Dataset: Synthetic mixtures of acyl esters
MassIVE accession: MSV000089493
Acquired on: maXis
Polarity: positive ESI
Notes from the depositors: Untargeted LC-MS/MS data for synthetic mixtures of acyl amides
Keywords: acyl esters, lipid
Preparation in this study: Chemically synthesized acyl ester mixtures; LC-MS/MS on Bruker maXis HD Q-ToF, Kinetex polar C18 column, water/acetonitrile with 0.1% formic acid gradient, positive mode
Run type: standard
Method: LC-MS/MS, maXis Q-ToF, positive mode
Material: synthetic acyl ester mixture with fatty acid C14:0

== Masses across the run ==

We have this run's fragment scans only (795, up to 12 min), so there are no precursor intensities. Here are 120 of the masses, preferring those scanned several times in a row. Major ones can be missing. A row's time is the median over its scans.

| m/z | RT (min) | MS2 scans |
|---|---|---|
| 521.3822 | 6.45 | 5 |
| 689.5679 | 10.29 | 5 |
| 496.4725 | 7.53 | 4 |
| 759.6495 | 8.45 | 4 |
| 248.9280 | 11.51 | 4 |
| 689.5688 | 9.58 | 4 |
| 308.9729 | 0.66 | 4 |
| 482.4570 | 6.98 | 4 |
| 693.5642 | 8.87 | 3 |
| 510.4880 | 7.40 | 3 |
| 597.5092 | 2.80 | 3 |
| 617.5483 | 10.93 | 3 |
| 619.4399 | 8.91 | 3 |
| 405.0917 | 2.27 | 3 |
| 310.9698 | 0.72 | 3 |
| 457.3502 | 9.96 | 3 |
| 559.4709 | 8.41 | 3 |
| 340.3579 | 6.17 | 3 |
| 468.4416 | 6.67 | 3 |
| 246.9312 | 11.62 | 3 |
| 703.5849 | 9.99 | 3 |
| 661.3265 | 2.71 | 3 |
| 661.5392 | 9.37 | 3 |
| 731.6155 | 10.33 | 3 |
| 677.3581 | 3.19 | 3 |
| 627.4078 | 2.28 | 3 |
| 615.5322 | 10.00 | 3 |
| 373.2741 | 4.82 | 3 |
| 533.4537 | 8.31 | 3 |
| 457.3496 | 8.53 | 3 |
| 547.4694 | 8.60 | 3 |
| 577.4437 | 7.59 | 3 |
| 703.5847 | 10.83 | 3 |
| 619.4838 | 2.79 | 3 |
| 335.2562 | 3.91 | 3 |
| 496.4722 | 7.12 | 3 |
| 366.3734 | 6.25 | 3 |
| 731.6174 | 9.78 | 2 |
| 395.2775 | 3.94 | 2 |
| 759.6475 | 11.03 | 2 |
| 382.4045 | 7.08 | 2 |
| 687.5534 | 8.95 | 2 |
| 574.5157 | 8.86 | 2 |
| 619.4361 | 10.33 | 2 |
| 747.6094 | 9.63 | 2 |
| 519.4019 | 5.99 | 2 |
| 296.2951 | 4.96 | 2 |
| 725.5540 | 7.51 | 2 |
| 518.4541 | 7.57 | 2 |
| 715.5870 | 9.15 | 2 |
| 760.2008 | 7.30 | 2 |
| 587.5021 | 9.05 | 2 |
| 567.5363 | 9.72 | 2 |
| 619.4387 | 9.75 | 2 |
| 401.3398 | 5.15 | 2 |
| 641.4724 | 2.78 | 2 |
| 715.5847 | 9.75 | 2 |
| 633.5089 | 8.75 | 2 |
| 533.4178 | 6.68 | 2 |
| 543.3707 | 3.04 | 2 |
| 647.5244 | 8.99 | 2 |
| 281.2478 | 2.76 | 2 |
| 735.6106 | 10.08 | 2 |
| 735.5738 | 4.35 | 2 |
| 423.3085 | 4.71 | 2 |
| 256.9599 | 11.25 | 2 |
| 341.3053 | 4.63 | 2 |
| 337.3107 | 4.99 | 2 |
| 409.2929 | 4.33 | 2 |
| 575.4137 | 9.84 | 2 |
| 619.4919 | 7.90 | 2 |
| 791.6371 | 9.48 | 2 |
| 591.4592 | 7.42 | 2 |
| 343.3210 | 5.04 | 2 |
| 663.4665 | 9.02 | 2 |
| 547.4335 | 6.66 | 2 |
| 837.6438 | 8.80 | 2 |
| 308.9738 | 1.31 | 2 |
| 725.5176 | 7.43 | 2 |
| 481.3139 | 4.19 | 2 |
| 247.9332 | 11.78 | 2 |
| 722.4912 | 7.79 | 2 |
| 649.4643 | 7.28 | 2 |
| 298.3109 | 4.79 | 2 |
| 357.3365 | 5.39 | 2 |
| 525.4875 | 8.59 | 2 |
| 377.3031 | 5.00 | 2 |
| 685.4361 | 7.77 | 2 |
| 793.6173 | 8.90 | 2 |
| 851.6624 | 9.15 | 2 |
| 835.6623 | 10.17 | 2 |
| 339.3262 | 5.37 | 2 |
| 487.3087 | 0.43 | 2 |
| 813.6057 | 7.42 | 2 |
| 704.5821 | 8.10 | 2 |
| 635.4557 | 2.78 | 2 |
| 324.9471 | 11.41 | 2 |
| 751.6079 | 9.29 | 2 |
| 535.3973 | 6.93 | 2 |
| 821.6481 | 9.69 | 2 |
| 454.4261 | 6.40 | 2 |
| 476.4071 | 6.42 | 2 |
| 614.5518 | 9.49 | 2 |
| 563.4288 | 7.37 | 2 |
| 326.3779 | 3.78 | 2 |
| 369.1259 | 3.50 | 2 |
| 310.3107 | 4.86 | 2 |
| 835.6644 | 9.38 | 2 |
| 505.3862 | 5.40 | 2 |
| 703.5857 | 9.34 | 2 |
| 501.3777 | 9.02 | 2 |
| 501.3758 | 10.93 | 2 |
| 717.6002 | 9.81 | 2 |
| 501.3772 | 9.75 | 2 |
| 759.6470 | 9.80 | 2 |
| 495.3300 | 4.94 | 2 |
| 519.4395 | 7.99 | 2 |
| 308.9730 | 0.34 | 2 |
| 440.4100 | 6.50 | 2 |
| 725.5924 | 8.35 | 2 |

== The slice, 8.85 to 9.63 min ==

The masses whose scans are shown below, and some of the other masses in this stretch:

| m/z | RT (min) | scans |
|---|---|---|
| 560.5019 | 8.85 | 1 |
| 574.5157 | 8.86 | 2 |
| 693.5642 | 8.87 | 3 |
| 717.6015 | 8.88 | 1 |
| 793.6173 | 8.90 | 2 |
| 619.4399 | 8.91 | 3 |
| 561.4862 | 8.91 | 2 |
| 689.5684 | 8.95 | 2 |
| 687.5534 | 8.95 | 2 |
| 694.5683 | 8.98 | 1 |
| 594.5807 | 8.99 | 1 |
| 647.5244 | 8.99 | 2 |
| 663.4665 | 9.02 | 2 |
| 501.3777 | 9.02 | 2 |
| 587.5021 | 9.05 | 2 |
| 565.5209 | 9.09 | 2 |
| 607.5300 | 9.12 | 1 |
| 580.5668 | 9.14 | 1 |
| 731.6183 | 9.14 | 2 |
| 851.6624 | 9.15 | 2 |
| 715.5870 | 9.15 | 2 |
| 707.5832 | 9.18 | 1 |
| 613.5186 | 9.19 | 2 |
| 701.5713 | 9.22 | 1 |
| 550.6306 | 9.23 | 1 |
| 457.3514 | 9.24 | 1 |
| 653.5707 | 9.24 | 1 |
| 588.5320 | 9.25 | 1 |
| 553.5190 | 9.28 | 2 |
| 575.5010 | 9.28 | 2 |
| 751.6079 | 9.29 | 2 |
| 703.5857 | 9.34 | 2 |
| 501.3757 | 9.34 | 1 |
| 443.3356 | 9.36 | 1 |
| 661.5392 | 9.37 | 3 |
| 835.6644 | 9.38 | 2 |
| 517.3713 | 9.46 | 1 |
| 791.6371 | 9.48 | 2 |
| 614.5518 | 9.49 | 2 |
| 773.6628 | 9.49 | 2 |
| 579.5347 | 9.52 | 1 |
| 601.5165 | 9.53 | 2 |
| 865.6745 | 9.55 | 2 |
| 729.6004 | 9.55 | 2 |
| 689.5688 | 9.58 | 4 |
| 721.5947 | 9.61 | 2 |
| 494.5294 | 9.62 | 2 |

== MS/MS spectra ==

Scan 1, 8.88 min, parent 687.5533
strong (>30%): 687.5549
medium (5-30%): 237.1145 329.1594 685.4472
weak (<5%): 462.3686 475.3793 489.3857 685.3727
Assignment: Ion formula probably C41H76NaO6+. A better scan would help confirm this.

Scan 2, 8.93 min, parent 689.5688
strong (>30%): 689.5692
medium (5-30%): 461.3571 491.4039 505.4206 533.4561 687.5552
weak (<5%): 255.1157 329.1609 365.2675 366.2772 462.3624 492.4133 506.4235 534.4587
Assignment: Ion formula probably C41H78NaO6+. A better scan would help confirm this.

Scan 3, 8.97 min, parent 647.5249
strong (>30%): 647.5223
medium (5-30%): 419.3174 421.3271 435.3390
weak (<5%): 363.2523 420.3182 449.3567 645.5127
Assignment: Ion formula probably C38H72NaO6+. A better scan would help confirm this.

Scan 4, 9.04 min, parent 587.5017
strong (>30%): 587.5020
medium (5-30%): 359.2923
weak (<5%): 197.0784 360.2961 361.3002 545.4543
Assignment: Ion formula probably C36H68NaO4+.
Peak formulas, by exact mass: m/z 587.5020 C36H68NaO4+ precursor; m/z 545.4543 C33H62NaO4+; m/z 359.2923 C22H40NaO2+; m/z 197.0784 C8H14NaO4+

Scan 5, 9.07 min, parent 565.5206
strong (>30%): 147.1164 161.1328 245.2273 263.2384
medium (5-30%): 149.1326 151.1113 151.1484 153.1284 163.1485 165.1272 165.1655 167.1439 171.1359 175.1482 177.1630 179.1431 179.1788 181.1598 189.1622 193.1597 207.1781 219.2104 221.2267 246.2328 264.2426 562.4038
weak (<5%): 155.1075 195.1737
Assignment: Composition C36H69O4+; not identified further.

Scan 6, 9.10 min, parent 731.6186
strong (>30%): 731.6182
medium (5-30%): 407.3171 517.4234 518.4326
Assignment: Ion C46H83O6+, likely [M+H]+ of C46H82O6; structure open.
Peak formulas, by exact mass: m/z 731.6182 C46H83O6+ precursor; m/z 518.4326 C33H58O4+•; m/z 517.4234 C33H57O4+

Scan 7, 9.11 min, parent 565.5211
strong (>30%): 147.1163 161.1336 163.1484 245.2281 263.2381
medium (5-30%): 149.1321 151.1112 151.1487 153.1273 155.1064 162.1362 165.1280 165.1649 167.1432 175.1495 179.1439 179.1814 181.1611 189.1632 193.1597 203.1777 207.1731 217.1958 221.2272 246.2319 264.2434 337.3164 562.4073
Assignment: Composition C36H69O4+; not identified further.

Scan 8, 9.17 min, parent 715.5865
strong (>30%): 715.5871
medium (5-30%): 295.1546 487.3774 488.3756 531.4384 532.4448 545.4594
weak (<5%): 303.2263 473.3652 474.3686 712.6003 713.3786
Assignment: Ion formula probably C45H79O6+. A better scan would help confirm this.

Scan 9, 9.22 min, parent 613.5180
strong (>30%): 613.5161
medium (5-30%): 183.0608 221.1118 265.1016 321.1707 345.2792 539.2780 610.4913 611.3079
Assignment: Ion formula probably C40H69O4+. A better scan would help confirm this.

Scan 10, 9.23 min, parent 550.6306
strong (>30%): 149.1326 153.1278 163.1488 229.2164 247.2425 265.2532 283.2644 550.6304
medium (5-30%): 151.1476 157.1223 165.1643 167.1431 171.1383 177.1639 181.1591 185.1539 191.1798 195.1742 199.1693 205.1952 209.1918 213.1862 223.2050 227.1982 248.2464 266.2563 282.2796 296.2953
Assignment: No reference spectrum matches. Formula: undetermined. Small ions: 171.1383 C10H19O2+, 167.1431 C11H19O+, 157.1223 C9H17O2+, 151.1476 C11H19+, 149.1326 C11H17+.

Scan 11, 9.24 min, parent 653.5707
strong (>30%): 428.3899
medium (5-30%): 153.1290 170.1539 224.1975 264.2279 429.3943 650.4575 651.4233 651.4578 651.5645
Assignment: Ion formula probably C40H77O6+. Another ion of the same compound would help confirm this.

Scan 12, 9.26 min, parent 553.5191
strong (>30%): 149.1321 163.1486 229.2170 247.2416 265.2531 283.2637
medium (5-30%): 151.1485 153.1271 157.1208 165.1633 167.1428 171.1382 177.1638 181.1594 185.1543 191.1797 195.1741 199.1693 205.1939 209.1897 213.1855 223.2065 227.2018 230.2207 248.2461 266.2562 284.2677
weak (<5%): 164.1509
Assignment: Composition C35H69O4+; not identified further.
Peak formulas, by exact mass: m/z 283.2637 C18H35O2+; m/z 265.2531 C18H33O+; m/z 247.2416 C18H31+; m/z 229.2170 C14H29O2+; m/z 213.1855 C13H25O2+; m/z 209.1897 C14H25O+; m/z 199.1693 C12H23O2+; m/z 195.1741 C13H23O+; m/z 191.1797 C14H23+; m/z 185.1543 C11H21O2+; m/z 181.1594 C12H21O+; m/z 177.1638 C13H21+; m/z 171.1382 C10H19O2+; m/z 167.1428 C11H19O+; m/z 165.1633 C12H21+; m/z 163.1486 C12H19+; m/z 153.1271 C10H17O+; m/z 151.1485 C11H19+; m/z 149.1321 C11H17+

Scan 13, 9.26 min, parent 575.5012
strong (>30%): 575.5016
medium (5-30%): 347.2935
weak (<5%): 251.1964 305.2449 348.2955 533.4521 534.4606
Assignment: Composition C35H68NaO4+; not identified further. Another ion of the same compound would help confirm this.

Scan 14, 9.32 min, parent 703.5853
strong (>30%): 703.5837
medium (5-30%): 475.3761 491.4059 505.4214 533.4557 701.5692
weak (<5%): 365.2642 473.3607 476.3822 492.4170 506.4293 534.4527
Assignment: Ion formula probably C42H80NaO6+.
Peak formulas, by exact mass: m/z 703.5837 C42H80NaO6+ precursor; m/z 533.4557 C34H61O4+; m/z 505.4214 C30H58NaO4+; m/z 491.4059 C29H56NaO4+; m/z 475.3761 C28H52NaO4+; m/z 473.3607 C28H50NaO4+

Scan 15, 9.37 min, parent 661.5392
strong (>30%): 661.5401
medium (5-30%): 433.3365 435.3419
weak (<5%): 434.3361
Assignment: Ion formula probably C39H74NaO6+. A better scan would help confirm this.

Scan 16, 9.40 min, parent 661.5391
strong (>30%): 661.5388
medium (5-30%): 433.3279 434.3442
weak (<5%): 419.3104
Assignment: Ion formula probably C39H74NaO6+.
Peak formulas, by exact mass: m/z 661.5388 C39H74NaO6+ precursor; m/z 433.3279 C25H46NaO4+

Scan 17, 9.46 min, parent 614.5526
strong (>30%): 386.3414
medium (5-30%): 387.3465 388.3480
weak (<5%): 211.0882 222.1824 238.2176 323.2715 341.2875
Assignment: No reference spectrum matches. Tentative formulas, best first: C40H72NO3+, score 0.25.

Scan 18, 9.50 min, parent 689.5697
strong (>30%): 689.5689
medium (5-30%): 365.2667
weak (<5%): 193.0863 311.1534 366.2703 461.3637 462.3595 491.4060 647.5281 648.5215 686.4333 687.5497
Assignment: Ion formula probably C41H78NaO6+. A better scan would help confirm this.

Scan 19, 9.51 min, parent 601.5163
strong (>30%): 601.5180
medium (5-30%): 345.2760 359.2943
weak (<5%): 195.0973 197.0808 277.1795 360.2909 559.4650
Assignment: Composition C37H70NaO4+; not identified further. Another ion of the same compound would help confirm this.

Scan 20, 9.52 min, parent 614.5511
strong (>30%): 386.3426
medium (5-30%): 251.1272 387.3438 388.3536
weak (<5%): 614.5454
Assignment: Ion formula probably C38H73NNaO3+. Another ion of the same compound would help confirm this.

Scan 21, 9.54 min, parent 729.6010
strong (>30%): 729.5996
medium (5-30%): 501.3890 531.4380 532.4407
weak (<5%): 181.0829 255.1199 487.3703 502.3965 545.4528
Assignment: Ion C44H82NaO6+, likely [M+Na]+ of C44H82O6; structure open. A better scan would help confirm this.
Peak formulas, by exact mass: m/z 729.5996 C44H82NaO6+ precursor; m/z 545.4528 C33H62NaO4+; m/z 531.4380 C32H60NaO4+; m/z 255.1199 C11H20NaO5+; m/z 181.0829 C8H14NaO3+

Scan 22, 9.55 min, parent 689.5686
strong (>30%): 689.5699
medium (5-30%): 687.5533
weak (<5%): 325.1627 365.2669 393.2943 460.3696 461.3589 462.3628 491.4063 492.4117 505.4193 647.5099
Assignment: Ion formula probably C41H78NaO6+. A better scan would help confirm this.
Peak formulas, by exact mass: m/z 689.5699 C41H78NaO6+ precursor; m/z 491.4063 C29H56NaO4+; m/z 461.3589 C27H50NaO4+; m/z 365.2669 C20H38NaO4+; m/z 325.1627 C15H26NaO6+

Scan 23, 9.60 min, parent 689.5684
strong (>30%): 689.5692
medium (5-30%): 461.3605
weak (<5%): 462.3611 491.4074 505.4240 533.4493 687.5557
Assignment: Ion formula probably C41H78NaO6+.
Peak formulas, by exact mass: m/z 689.5692 C41H78NaO6+ precursor; m/z 491.4074 C29H56NaO4+; m/z 461.3605 C27H50NaO4+

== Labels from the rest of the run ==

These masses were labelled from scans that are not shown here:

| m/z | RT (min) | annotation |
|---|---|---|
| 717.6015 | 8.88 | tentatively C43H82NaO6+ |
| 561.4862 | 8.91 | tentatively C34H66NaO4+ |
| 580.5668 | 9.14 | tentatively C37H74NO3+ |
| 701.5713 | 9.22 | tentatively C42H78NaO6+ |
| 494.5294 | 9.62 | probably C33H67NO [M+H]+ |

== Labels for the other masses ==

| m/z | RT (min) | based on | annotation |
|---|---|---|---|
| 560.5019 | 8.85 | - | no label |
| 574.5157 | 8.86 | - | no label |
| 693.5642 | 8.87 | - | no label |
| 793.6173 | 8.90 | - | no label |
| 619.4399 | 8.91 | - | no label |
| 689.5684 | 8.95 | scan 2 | tentatively C41H78NaO6+ |
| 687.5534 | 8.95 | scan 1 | tentatively C41H76NaO6+ |
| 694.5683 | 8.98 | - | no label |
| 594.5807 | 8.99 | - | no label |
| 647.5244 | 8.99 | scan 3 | tentatively C38H72NaO6+ |
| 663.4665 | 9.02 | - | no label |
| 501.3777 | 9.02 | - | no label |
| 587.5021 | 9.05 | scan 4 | tentatively C36H68NaO4+ |
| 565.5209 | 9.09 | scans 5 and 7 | probably C36H69O4+ |
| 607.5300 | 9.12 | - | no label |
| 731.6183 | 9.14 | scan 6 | probably C46H82O6 [M+H]+ |
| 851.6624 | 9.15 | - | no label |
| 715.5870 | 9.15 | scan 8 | tentatively C45H79O6+ |
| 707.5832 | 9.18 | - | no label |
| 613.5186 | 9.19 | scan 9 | tentatively C40H69O4+ |
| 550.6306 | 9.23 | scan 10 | no label |
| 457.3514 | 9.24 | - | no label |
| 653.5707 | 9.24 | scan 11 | tentatively C40H77O6+ |
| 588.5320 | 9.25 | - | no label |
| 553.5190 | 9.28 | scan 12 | C35H69O4+ |
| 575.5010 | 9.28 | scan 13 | probably C35H68NaO4+ |
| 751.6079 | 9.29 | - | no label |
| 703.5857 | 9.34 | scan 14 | tentatively C42H80NaO6+ |
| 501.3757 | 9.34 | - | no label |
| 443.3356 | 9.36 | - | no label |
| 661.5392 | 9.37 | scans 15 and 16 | tentatively C39H74NaO6+ |
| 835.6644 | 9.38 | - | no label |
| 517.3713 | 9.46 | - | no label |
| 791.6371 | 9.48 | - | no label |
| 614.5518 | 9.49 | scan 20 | tentatively C38H73NNaO3+ |
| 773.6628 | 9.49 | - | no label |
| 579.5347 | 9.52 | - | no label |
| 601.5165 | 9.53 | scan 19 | probably C37H70NaO4+ |
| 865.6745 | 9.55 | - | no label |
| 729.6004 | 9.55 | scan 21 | probably C44H82O6 [M+Na]+ |
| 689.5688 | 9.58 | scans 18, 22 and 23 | tentatively C41H78NaO6+ |
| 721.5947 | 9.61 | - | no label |